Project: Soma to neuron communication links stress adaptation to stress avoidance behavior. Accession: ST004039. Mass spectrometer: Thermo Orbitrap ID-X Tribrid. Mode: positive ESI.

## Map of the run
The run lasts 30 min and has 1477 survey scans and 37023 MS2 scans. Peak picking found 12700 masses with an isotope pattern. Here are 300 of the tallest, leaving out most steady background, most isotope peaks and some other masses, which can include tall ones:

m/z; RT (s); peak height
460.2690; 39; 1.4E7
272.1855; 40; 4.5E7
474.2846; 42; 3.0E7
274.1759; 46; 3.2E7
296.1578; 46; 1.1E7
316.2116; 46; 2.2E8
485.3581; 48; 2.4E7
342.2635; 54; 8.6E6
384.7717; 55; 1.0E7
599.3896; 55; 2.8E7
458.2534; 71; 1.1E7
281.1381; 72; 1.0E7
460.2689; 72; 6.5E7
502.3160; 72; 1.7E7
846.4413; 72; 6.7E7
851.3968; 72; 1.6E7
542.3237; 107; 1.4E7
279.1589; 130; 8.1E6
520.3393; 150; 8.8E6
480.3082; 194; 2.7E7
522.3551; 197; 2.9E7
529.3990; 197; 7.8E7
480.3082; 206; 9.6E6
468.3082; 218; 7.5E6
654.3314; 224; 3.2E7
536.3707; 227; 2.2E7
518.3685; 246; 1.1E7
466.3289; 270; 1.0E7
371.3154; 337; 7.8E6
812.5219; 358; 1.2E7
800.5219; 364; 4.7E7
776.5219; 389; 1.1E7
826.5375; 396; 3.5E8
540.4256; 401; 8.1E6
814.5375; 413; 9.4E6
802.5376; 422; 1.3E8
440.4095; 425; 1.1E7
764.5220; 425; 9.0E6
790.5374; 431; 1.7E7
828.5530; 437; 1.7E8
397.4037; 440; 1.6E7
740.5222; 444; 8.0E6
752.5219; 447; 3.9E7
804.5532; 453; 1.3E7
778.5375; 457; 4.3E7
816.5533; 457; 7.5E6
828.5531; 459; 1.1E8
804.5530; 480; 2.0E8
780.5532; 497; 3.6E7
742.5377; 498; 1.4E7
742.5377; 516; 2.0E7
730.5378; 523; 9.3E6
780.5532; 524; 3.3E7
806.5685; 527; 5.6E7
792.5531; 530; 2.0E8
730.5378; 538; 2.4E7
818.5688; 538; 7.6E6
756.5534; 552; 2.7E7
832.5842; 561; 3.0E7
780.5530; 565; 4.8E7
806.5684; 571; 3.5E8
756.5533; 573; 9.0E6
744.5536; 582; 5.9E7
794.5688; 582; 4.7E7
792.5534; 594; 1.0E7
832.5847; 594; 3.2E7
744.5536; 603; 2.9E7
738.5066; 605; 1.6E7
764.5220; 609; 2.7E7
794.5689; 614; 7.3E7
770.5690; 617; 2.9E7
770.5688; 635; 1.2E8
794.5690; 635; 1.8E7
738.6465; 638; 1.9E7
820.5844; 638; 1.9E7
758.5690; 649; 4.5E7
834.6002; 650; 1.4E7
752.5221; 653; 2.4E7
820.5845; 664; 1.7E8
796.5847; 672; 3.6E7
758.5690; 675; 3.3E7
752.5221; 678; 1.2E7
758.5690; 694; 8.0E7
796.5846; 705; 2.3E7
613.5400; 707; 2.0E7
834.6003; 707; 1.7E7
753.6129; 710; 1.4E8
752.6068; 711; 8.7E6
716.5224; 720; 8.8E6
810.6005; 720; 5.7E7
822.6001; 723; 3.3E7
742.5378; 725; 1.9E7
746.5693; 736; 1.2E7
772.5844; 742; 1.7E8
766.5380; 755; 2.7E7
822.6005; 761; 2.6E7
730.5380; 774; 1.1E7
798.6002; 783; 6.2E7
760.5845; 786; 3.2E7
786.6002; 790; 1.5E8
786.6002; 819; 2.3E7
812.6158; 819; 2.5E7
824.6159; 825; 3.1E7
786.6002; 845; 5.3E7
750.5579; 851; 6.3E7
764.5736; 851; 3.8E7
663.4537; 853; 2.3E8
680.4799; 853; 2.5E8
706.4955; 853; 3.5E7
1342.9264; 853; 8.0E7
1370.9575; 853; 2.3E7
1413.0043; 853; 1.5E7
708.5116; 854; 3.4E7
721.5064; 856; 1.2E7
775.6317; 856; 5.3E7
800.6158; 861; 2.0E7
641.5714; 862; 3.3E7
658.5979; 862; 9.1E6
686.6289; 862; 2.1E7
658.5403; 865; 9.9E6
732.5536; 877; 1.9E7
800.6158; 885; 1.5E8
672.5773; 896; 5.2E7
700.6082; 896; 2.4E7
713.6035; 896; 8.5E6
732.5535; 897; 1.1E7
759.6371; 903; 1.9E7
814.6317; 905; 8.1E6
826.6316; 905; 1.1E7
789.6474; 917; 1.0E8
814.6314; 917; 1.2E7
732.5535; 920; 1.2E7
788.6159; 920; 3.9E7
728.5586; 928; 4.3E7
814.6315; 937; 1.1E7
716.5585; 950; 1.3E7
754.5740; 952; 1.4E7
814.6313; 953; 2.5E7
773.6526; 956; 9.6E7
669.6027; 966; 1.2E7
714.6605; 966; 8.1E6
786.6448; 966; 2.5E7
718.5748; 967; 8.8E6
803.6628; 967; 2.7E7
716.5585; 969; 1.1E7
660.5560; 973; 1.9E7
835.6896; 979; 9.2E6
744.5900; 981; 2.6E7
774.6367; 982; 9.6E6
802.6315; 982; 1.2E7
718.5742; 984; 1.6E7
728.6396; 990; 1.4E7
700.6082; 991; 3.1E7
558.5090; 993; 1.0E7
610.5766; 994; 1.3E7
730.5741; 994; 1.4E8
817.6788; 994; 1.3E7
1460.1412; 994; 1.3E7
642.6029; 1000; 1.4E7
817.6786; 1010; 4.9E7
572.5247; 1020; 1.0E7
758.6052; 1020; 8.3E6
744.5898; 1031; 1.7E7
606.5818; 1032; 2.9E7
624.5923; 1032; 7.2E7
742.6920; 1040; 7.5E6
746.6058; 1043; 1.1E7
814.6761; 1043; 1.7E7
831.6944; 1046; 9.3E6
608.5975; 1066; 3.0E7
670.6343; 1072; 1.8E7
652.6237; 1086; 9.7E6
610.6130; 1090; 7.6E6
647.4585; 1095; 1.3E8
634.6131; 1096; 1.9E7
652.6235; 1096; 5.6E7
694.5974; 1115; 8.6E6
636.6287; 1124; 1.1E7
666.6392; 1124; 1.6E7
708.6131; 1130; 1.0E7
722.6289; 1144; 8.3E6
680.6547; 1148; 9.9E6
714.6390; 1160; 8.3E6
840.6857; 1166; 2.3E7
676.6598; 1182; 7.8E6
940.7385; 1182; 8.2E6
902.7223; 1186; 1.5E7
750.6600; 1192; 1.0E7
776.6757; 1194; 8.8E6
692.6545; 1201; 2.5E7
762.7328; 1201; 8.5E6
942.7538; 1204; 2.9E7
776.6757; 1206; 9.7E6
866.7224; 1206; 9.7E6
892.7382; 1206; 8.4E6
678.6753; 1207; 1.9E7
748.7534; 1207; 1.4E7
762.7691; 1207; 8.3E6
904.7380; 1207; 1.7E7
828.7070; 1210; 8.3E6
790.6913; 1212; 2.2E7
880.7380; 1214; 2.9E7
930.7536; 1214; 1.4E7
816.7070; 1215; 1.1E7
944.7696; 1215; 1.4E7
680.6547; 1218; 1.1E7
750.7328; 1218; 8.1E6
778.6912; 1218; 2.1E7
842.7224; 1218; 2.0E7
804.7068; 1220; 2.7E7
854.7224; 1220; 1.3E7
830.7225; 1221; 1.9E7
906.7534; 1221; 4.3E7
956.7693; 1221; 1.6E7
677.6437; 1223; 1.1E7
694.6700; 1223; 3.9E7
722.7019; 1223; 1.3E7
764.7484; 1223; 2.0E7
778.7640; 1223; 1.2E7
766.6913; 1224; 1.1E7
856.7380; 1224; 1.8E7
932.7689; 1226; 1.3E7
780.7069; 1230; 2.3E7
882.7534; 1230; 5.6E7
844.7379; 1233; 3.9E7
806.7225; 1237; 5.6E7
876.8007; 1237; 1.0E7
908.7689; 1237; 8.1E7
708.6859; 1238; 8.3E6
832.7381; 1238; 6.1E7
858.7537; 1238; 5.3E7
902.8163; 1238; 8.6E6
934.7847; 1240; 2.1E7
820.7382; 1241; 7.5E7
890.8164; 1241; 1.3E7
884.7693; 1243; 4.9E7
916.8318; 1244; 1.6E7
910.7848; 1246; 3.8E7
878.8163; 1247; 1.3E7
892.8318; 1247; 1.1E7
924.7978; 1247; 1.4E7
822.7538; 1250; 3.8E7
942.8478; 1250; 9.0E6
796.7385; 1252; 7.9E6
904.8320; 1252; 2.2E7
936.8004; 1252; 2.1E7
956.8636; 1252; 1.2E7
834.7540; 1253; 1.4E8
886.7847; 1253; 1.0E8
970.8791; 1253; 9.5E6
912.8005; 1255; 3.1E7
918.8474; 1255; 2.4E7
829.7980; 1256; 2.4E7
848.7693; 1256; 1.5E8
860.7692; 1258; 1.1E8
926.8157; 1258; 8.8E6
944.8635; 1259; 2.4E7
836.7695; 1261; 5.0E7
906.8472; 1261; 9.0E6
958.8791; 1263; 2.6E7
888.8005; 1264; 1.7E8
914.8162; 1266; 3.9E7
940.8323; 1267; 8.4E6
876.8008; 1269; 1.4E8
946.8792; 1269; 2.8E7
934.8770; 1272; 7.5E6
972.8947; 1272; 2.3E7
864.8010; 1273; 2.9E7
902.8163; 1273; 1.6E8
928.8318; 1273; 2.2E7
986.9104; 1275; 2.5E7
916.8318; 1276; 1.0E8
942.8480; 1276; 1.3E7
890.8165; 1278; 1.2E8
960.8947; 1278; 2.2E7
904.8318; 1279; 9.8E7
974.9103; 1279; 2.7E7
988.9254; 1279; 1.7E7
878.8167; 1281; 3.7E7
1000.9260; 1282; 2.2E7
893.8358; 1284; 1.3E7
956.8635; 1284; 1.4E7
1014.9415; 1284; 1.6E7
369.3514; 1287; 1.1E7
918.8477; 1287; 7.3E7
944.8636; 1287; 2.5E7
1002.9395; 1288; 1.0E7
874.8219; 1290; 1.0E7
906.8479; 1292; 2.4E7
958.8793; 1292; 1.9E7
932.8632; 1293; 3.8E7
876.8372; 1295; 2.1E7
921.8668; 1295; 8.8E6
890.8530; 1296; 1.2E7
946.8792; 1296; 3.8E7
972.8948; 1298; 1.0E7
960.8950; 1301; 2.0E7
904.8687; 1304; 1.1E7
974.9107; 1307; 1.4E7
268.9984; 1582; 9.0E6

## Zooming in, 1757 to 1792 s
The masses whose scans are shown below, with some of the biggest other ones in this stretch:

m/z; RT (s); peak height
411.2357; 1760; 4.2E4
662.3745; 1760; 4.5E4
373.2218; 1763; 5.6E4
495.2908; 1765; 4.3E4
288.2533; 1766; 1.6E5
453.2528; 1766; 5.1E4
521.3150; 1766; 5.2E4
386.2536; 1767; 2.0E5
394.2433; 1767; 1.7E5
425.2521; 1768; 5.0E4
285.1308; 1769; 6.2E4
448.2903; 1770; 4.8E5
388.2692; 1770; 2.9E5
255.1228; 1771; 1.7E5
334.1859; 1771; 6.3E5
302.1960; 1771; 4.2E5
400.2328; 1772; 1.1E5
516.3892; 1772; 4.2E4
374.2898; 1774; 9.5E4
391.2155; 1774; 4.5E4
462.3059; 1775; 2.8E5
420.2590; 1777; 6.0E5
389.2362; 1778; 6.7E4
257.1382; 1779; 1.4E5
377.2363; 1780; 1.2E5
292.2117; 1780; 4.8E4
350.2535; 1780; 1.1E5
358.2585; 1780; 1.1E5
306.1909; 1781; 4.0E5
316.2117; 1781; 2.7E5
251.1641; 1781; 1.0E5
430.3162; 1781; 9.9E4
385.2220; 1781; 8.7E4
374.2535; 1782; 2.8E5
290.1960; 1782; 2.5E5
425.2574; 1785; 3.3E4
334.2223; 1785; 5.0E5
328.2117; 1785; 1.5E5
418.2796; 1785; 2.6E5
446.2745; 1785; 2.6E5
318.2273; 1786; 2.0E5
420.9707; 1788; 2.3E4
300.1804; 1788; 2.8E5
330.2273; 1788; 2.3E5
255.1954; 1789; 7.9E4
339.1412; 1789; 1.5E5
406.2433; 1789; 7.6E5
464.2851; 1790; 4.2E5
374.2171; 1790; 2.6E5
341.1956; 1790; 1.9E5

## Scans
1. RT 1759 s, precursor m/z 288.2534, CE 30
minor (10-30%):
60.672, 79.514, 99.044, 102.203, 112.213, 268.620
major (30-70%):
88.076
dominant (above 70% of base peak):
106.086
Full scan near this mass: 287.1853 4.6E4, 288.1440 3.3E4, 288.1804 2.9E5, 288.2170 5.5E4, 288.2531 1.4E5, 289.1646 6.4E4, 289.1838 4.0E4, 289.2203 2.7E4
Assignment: C16H34NO3+; most likely C16H33NO3 as [M+H]+. No structure assigned. The spectrum may be mixed.
Peaks:
  106.086 C4H12NO2+
  99.044 C5H7O2+
  88.076 C4H10NO+
Candidates for C16H33NO3 [M+H]+, with the chance of each:
  Lauryl diethanolamide, CCCCCCCCCCCC(=O)N(CCO)CCO, p=32%
  something else, p=68%

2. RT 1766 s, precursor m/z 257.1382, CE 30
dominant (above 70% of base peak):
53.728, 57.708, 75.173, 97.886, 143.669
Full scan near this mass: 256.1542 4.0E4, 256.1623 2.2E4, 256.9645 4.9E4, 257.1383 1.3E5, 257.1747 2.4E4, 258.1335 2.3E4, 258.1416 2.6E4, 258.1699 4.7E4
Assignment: Composition C13H21O5+; not identified further. This ion alone may not settle the call. Some main peaks are unassigned, so the spectrum may be mixed.

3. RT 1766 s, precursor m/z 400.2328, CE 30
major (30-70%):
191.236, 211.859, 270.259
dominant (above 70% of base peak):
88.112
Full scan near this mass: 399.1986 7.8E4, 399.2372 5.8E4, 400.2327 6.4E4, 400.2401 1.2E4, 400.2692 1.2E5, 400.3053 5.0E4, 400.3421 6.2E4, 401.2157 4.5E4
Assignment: Best ion formula, uncertain: C20H34NO7+. This scan alone may not settle the call. Some main peaks are unassigned, so the spectrum may be mixed. The spectrum may be mixed.

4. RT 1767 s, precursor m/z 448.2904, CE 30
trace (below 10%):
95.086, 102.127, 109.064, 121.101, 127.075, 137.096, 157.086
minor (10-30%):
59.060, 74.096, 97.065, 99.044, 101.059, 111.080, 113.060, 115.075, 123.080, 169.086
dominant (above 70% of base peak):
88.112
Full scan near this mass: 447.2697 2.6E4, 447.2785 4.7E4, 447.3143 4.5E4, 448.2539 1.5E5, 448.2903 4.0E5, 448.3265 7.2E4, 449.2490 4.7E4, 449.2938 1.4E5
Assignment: Ranked ion formulas (unconfirmed): C22H42NO8+, score 0.70. If C22H42NO8+: fragment formulas: 169.086 C9H13O3+, 157.086 C8H13O3+, 137.096 C9H13O+, 127.075 C7H11O2+, 123.080 C8H11O+, 121.101 C9H13+, 115.075 C6H11O2+, 113.060 C6H9O2+, 111.080 C7H11O+, 109.064 C7H9O+, 101.059 C5H9O2+, 99.044 C5H7O2+, 97.065 C6H9O+, 95.086 C7H11+. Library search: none.

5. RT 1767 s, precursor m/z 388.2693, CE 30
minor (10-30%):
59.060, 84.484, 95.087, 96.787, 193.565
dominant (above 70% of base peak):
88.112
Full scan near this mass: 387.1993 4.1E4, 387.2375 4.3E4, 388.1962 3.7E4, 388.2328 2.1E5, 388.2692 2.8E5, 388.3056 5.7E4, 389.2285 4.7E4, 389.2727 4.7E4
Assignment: Best ion formula, uncertain: C20H38NO6+. This scan alone may not settle the call. The spectrum may be mixed.
Peaks:
  88.112 C5H14N+

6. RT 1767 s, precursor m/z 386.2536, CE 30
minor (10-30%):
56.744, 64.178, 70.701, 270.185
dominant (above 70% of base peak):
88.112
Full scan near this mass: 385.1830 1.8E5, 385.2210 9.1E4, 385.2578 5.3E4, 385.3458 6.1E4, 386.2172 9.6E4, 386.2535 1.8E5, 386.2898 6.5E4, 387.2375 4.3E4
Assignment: Best ion formula, uncertain: C20H36NO6+. This scan alone may not settle the call. The spectrum may be mixed.
Peaks:
  270.185 C18H24NO+
  88.112 C5H14N+

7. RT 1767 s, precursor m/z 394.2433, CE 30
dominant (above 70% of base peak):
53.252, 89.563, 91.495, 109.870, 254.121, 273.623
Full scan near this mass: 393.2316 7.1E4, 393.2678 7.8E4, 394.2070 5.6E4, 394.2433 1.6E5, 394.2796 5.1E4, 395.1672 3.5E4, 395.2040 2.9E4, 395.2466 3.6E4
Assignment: Best ion formula, uncertain: C18H36NO8+. This ion alone may not settle the call. Some main peaks are unassigned, so the spectrum may be mixed.

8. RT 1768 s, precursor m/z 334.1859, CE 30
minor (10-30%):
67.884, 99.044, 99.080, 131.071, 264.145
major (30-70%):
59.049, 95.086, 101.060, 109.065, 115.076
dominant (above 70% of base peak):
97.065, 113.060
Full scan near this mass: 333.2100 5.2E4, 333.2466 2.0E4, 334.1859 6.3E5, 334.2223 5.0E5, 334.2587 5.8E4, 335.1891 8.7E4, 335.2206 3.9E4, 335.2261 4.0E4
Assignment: C15H28NO7+; most likely C15H24O7 as [M+NH4]+. No structure assigned.
Peaks:
  131.071 C6H11O3+
  115.076 C6H11O2+
  113.060 C6H9O2+
  109.065 C7H9O+
  101.060 C5H9O2+
  99.080 C6H11O+
  99.044 C5H7O2+
  97.065 C6H9O+
  95.086 C7H11+
  59.049 C3H7O+

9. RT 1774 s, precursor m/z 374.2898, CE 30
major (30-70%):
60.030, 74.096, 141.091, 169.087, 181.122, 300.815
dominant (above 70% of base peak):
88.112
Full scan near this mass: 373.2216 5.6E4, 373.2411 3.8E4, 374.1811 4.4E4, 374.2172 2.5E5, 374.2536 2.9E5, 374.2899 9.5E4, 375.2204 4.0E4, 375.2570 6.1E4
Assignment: Best ion formula, uncertain: C20H40NO5+. The spectrum may be mixed.
Peaks:
  181.122 C11H17O2+
  141.091 C8H13O2+
  88.112 C5H14N+
  74.096 C4H12N+

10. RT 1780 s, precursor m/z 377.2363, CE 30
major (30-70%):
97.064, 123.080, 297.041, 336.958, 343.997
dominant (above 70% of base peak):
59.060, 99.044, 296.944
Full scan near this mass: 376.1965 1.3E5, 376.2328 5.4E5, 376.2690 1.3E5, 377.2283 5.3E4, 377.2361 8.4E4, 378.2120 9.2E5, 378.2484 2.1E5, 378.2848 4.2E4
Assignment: Best ion formula, uncertain: C18H34NO7+. What was isolated is the M+1 isotope of that ion. The spectrum may be mixed.

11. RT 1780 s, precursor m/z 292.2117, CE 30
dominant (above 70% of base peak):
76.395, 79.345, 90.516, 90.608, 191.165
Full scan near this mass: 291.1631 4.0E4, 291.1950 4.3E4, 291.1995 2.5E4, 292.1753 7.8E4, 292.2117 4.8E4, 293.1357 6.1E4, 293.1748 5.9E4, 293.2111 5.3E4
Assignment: Best ion formula, uncertain: C14H30NO5+. This ion alone may not settle the call. Some main peaks are unassigned, so the spectrum may be mixed. The spectrum may be mixed.

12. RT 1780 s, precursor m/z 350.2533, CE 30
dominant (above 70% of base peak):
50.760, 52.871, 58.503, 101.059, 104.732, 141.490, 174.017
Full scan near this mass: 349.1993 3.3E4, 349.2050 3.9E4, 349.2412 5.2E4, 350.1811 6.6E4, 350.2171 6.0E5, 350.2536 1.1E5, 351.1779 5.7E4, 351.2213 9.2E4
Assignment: Composition C17H36NO6+; not identified further. This scan alone may not settle the call. Some main peaks are unassigned, so the spectrum may be mixed. The spectrum may be mixed.

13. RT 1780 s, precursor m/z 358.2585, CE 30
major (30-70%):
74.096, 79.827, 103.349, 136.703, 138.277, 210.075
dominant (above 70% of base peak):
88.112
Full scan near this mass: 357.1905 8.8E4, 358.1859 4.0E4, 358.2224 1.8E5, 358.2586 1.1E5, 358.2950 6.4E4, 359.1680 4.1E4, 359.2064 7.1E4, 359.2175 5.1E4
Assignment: Composition C19H36NO5+; not identified further. This scan alone may not settle the call. Some main peaks are unassigned, so the spectrum may be mixed. The spectrum may be mixed.

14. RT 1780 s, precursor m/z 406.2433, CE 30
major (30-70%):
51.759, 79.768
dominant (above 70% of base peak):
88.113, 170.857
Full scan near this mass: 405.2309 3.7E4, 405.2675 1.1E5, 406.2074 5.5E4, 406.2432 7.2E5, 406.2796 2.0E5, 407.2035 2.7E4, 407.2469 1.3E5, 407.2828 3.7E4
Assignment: Best ion formula, uncertain: C19H36NO8+. This scan alone may not settle the call. Some main peaks are unassigned, so the spectrum may be mixed.

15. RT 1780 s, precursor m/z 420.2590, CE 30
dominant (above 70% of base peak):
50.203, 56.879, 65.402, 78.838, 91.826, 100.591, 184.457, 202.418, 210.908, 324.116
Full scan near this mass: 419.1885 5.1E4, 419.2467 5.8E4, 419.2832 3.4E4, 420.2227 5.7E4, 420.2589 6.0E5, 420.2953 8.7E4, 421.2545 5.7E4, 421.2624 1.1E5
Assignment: Composition C20H38NO8+; not identified further. This scan alone may not settle the call. Some main peaks are unassigned, so the spectrum may be mixed.

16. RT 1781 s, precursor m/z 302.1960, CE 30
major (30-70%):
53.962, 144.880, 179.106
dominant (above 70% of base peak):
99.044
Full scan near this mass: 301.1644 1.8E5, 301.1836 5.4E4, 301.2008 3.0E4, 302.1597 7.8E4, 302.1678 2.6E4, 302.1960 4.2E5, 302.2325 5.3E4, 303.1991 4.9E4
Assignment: Best ion formula, uncertain: C15H28NO5+. Some main peaks are unassigned, so the spectrum may be mixed.

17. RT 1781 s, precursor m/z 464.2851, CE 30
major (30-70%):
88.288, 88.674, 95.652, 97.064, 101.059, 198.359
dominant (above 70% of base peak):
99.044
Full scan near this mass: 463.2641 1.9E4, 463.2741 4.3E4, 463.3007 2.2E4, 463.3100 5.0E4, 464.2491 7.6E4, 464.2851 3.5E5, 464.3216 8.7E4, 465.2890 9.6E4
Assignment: Best ion formula, uncertain: C22H42NO9+. This ion alone may not settle the call.
Peaks:
  101.059 C5H9O2+
  99.044 C5H7O2+
  97.064 C6H9O+

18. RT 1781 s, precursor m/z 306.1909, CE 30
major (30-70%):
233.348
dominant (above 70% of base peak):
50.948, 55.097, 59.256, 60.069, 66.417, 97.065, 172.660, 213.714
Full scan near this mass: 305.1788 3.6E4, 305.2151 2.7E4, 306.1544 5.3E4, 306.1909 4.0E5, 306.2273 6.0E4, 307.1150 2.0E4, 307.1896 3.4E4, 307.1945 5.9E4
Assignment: Best ion formula, uncertain: C14H28NO6+. This scan alone may not settle the call. Some main peaks are unassigned, so the spectrum may be mixed.

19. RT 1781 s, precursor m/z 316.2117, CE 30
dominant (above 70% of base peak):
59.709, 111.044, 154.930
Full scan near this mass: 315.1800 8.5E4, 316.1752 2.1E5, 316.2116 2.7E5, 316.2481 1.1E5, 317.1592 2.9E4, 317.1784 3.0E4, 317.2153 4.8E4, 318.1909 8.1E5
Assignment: Best ion formula, uncertain: C16H30NO5+. This scan alone may not settle the call. Some main peaks are unassigned, so the spectrum may be mixed. The spectrum may be mixed.

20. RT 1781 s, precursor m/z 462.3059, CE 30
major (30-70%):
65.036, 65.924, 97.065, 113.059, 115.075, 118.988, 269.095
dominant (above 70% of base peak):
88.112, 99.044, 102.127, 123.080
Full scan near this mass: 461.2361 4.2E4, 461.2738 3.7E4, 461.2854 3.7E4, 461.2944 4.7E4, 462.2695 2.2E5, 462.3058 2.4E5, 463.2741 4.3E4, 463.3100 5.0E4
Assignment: Best ion formula, uncertain: C23H44NO8+. This ion alone may not settle the call. The spectrum may be mixed.
Peaks:
  123.080 C8H11O+
  115.075 C6H11O2+
  113.059 C6H9O2+
  102.127 C6H16N+
  99.044 C5H7O2+
  97.065 C6H9O+
  88.112 C5H14N+

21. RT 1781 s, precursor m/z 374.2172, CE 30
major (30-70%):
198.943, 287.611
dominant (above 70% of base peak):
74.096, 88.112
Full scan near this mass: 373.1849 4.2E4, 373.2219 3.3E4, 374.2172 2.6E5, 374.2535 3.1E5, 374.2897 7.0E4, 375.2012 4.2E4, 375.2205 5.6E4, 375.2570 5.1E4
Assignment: Best ion formula, uncertain: C18H32NO7+. This scan alone may not settle the call. The spectrum may be mixed.
Peaks:
  88.112 C5H14N+
  74.096 C4H12N+

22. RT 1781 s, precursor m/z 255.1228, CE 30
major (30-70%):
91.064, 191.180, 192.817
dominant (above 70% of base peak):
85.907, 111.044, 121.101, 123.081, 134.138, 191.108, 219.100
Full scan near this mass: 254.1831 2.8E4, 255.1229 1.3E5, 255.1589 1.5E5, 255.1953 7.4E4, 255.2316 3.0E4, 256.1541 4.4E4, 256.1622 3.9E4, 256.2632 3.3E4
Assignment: Best ion formula, uncertain: C13H19O5+. This scan alone may not settle the call. The spectrum may be mixed.

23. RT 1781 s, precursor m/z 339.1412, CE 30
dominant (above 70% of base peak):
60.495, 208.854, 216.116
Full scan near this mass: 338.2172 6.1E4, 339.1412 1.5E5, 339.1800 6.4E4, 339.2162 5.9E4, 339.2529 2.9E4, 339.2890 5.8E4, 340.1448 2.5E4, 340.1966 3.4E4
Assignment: Composition C15H24NaO7+; not identified further. This ion alone may not settle the call. Some main peaks are unassigned, so the spectrum may be mixed. The spectrum may be mixed.

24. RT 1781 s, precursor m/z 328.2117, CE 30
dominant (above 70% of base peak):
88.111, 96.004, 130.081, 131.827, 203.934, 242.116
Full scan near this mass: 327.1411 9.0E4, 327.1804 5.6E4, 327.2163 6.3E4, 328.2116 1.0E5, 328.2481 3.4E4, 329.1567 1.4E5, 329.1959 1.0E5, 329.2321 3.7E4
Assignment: Best ion formula, uncertain: C17H30NO5+. This scan alone may not settle the call. Some main peaks are unassigned, so the spectrum may be mixed. The spectrum may be mixed.

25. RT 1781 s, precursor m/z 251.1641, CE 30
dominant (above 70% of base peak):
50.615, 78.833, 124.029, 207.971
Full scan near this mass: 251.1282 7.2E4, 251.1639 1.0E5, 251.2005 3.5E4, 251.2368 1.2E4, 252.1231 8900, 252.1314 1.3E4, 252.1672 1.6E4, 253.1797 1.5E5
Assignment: Best ion formula, uncertain: C15H23O3+. This scan alone may not settle the call. Some main peaks are unassigned, so the spectrum may be mixed. The spectrum may be mixed.

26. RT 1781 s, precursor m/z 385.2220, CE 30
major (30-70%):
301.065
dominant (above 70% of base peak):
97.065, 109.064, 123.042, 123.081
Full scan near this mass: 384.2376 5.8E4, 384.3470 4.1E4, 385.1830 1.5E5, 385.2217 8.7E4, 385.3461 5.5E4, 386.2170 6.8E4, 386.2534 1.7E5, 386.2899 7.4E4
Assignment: Best ion formula, uncertain: C20H33O7+. This ion alone may not settle the call. The spectrum may be mixed.
Peaks:
  123.081 C8H11O+
  109.064 C7H9O+
  97.065 C6H9O+

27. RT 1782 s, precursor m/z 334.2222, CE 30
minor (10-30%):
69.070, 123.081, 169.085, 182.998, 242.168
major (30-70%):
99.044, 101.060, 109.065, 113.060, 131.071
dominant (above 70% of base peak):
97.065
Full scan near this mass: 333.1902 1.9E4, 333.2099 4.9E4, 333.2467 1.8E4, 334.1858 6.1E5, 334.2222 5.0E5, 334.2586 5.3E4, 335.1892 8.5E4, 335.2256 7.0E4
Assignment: C16H32NO6+; most likely C16H28O6 as [M+NH4]+. No structure assigned. The spectrum may be mixed.
Peaks:
  169.085 C9H13O3+
  131.071 C6H11O3+
  123.081 C8H11O+
  113.060 C6H9O2+
  109.065 C7H9O+
  101.060 C5H9O2+
  99.044 C5H7O2+
  97.065 C6H9O+
  69.070 C5H9+

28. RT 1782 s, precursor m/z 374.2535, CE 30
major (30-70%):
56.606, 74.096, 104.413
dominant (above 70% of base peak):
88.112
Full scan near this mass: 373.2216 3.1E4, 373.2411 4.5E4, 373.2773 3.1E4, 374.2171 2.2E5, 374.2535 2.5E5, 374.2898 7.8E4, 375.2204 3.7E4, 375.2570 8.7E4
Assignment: Best ion formula, uncertain: C19H36NO6+. The spectrum may be mixed.
Peaks:
  88.112 C5H14N+
  74.096 C4H12N+

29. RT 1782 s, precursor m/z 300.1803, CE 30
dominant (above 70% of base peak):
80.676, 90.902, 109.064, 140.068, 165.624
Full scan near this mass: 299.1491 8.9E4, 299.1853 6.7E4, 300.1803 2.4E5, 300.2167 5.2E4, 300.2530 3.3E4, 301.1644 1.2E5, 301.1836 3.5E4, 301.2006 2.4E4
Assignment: Best ion formula, uncertain: C15H26NO5+. This scan alone may not settle the call. Some main peaks are unassigned, so the spectrum may be mixed.

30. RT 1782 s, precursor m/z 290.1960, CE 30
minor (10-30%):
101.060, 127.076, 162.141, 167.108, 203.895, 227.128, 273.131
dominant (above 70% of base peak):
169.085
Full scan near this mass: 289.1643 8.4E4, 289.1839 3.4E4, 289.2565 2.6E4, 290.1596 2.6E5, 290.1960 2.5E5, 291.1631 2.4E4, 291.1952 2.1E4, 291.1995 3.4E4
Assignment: Best ion formula, uncertain: C14H28NO5+. This scan alone may not settle the call. Some main peaks are unassigned, so the spectrum may be mixed. The spectrum may be mixed.

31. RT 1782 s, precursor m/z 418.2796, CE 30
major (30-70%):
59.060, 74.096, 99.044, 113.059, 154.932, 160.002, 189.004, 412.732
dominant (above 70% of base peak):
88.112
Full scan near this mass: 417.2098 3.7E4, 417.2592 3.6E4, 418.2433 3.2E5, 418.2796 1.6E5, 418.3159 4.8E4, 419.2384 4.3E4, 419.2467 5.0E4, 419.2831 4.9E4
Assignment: Best ion formula, uncertain: C21H40NO7+. This scan alone may not settle the call. The spectrum may be mixed.
Peaks:
  113.059 C6H9O2+
  99.044 C5H7O2+
  88.112 C5H14N+
  74.096 C4H12N+

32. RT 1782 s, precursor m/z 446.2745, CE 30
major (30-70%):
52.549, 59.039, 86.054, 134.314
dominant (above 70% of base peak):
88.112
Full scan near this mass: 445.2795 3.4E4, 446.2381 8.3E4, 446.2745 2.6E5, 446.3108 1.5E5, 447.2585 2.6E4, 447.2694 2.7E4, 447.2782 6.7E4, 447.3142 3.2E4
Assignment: Best ion formula, uncertain: C22H40NO8+. This scan alone may not settle the call. Some main peaks are unassigned, so the spectrum may be mixed. The spectrum may be mixed.

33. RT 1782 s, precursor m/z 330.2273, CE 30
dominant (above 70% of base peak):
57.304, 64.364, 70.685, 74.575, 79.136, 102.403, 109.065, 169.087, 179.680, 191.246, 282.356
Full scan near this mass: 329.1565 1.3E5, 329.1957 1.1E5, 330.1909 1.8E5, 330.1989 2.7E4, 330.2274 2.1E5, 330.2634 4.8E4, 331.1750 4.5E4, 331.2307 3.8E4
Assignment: Composition C17H32NO5+; not identified further. Some main peaks are unassigned, so the spectrum may be mixed. The spectrum may be mixed.

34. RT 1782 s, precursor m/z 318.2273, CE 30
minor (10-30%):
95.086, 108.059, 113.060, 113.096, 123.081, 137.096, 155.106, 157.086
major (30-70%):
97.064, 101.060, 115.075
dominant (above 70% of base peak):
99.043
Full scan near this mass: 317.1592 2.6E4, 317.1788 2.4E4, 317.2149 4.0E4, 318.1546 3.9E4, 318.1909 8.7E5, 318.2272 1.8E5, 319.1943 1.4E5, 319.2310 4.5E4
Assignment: Best ion formula, uncertain: C16H32NO5+. The spectrum may be mixed.
Peaks:
  157.086 C8H13O3+
  155.106 C9H15O2+
  137.096 C9H13O+
  123.081 C8H11O+
  115.075 C6H11O2+
  113.096 C7H13O+
  113.060 C6H9O2+
  101.060 C5H9O2+
  99.043 C5H7O2+
  97.064 C6H9O+
  95.086 C7H11+

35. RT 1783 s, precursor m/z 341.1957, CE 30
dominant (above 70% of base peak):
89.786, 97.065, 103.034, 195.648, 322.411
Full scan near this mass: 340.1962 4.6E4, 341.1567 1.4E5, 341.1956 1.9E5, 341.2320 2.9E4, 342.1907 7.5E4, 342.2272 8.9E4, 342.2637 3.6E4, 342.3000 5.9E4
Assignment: Best ion formula, uncertain: C18H29O6+. This scan alone may not settle the call. Some main peaks are unassigned, so the spectrum may be mixed. The spectrum may be mixed.

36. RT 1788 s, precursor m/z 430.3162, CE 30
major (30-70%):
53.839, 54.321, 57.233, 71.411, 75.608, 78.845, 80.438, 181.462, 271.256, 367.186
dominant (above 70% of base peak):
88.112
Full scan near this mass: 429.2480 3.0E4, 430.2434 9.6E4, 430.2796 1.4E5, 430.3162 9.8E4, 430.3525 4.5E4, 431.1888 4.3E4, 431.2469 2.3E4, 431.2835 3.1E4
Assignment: Best ion formula, uncertain: C23H44NO6+. This scan alone may not settle the call. Some main peaks are unassigned, so the spectrum may be mixed. The spectrum may be mixed.

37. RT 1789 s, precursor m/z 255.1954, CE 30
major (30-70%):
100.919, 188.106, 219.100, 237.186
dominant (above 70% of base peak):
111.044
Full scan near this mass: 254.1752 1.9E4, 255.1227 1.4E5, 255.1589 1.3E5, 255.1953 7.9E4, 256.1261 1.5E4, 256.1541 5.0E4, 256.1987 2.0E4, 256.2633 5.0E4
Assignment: Best ion formula, uncertain: C15H27O3+. Some main peaks are unassigned, so the spectrum may be mixed. The spectrum may be mixed.

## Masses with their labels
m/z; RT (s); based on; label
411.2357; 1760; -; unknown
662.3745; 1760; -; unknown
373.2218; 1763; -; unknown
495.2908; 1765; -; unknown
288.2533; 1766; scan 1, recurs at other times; probably C16H33NO3 [M+H]+ (the spectrum may be mixed) (perhaps background, or a peak's tail)
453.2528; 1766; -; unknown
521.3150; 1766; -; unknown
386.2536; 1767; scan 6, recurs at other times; tentatively C20H36NO6+ (the spectrum may be mixed) (perhaps background, or a peak's tail)
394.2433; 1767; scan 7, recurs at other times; tentatively C18H36NO8+ (the spectrum may be mixed) (perhaps background, or a peak's tail)
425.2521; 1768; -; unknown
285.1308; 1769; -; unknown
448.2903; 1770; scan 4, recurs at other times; unknown (perhaps background, or a peak's tail)
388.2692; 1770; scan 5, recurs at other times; tentatively C20H38NO6+ (the spectrum may be mixed) (perhaps background, or a peak's tail)
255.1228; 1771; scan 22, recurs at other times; tentatively C13H19O5+ (the spectrum may be mixed) (perhaps background, or a peak's tail)
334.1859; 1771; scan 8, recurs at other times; probably C15H24O7 [M+NH4]+ (perhaps background, or a peak's tail)
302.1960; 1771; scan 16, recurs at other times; tentatively C15H28NO5+ (the spectrum may be mixed) (perhaps background, or a peak's tail)
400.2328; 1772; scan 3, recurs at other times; tentatively C20H34NO7+ (the spectrum may be mixed) (perhaps background, or a peak's tail)
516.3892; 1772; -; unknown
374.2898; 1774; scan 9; tentatively C20H40NO5+ (the spectrum may be mixed)
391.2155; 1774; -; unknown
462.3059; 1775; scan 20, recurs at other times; tentatively C23H44NO8+ (the spectrum may be mixed) (perhaps background, or a peak's tail)
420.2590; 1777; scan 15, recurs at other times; probably C20H38NO8+ (the spectrum may be mixed) (perhaps background, or a peak's tail)
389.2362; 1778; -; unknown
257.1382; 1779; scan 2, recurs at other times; probably C13H21O5+ (the spectrum may be mixed) (perhaps background, or a peak's tail)
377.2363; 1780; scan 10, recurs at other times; perhaps an isotope peak of C18H34NO7+ (perhaps background, or a peak's tail)
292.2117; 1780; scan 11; tentatively C14H30NO5+ (the spectrum may be mixed)
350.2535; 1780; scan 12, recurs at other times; probably C17H36NO6+ (the spectrum may be mixed) (perhaps background, or a peak's tail)
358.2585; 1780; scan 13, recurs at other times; probably C19H36NO5+ (the spectrum may be mixed) (perhaps background, or a peak's tail)
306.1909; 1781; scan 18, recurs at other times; tentatively C14H28NO6+ (the spectrum may be mixed) (perhaps background, or a peak's tail)
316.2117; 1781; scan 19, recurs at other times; tentatively C16H30NO5+ (the spectrum may be mixed) (perhaps background, or a peak's tail)
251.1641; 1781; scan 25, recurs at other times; tentatively C15H23O3+ (the spectrum may be mixed) (perhaps background, or a peak's tail)
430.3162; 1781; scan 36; tentatively C23H44NO6+ (the spectrum may be mixed)
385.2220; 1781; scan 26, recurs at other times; tentatively C20H33O7+ (the spectrum may be mixed) (perhaps background, or a peak's tail)
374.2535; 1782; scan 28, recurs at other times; tentatively C19H36NO6+ (the spectrum may be mixed) (perhaps background, or a peak's tail)
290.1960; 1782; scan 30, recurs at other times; tentatively C14H28NO5+ (the spectrum may be mixed) (perhaps background, or a peak's tail)
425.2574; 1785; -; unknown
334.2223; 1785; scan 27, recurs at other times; probably C16H28O6 [M+NH4]+ (the spectrum may be mixed) (perhaps background, or a peak's tail)
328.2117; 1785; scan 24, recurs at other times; tentatively C17H30NO5+ (the spectrum may be mixed) (perhaps background, or a peak's tail)
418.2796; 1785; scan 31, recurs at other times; tentatively C21H40NO7+ (the spectrum may be mixed) (perhaps background, or a peak's tail)
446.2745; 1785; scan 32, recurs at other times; tentatively C22H40NO8+ (the spectrum may be mixed) (perhaps background, or a peak's tail)
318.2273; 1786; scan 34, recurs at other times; tentatively C16H32NO5+ (the spectrum may be mixed) (perhaps background, or a peak's tail)
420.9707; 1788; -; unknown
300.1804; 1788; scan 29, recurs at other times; tentatively C15H26NO5+ (the spectrum may be mixed) (perhaps background, or a peak's tail)
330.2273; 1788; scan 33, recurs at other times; probably C17H32NO5+ (the spectrum may be mixed) (perhaps background, or a peak's tail)
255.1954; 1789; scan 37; tentatively C15H27O3+ (the spectrum may be mixed)
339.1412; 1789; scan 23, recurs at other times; probably C15H24NaO7+ (the spectrum may be mixed) (perhaps background, or a peak's tail)
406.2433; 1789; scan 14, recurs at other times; tentatively C19H36NO8+ (the spectrum may be mixed) (perhaps background, or a peak's tail)
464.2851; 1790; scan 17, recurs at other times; tentatively C22H42NO9+ (perhaps background, or a peak's tail)
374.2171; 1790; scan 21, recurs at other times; tentatively C18H32NO7+ (the spectrum may be mixed) (perhaps background, or a peak's tail)
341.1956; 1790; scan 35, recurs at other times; tentatively C18H29O6+ (the spectrum may be mixed) (perhaps background, or a peak's tail)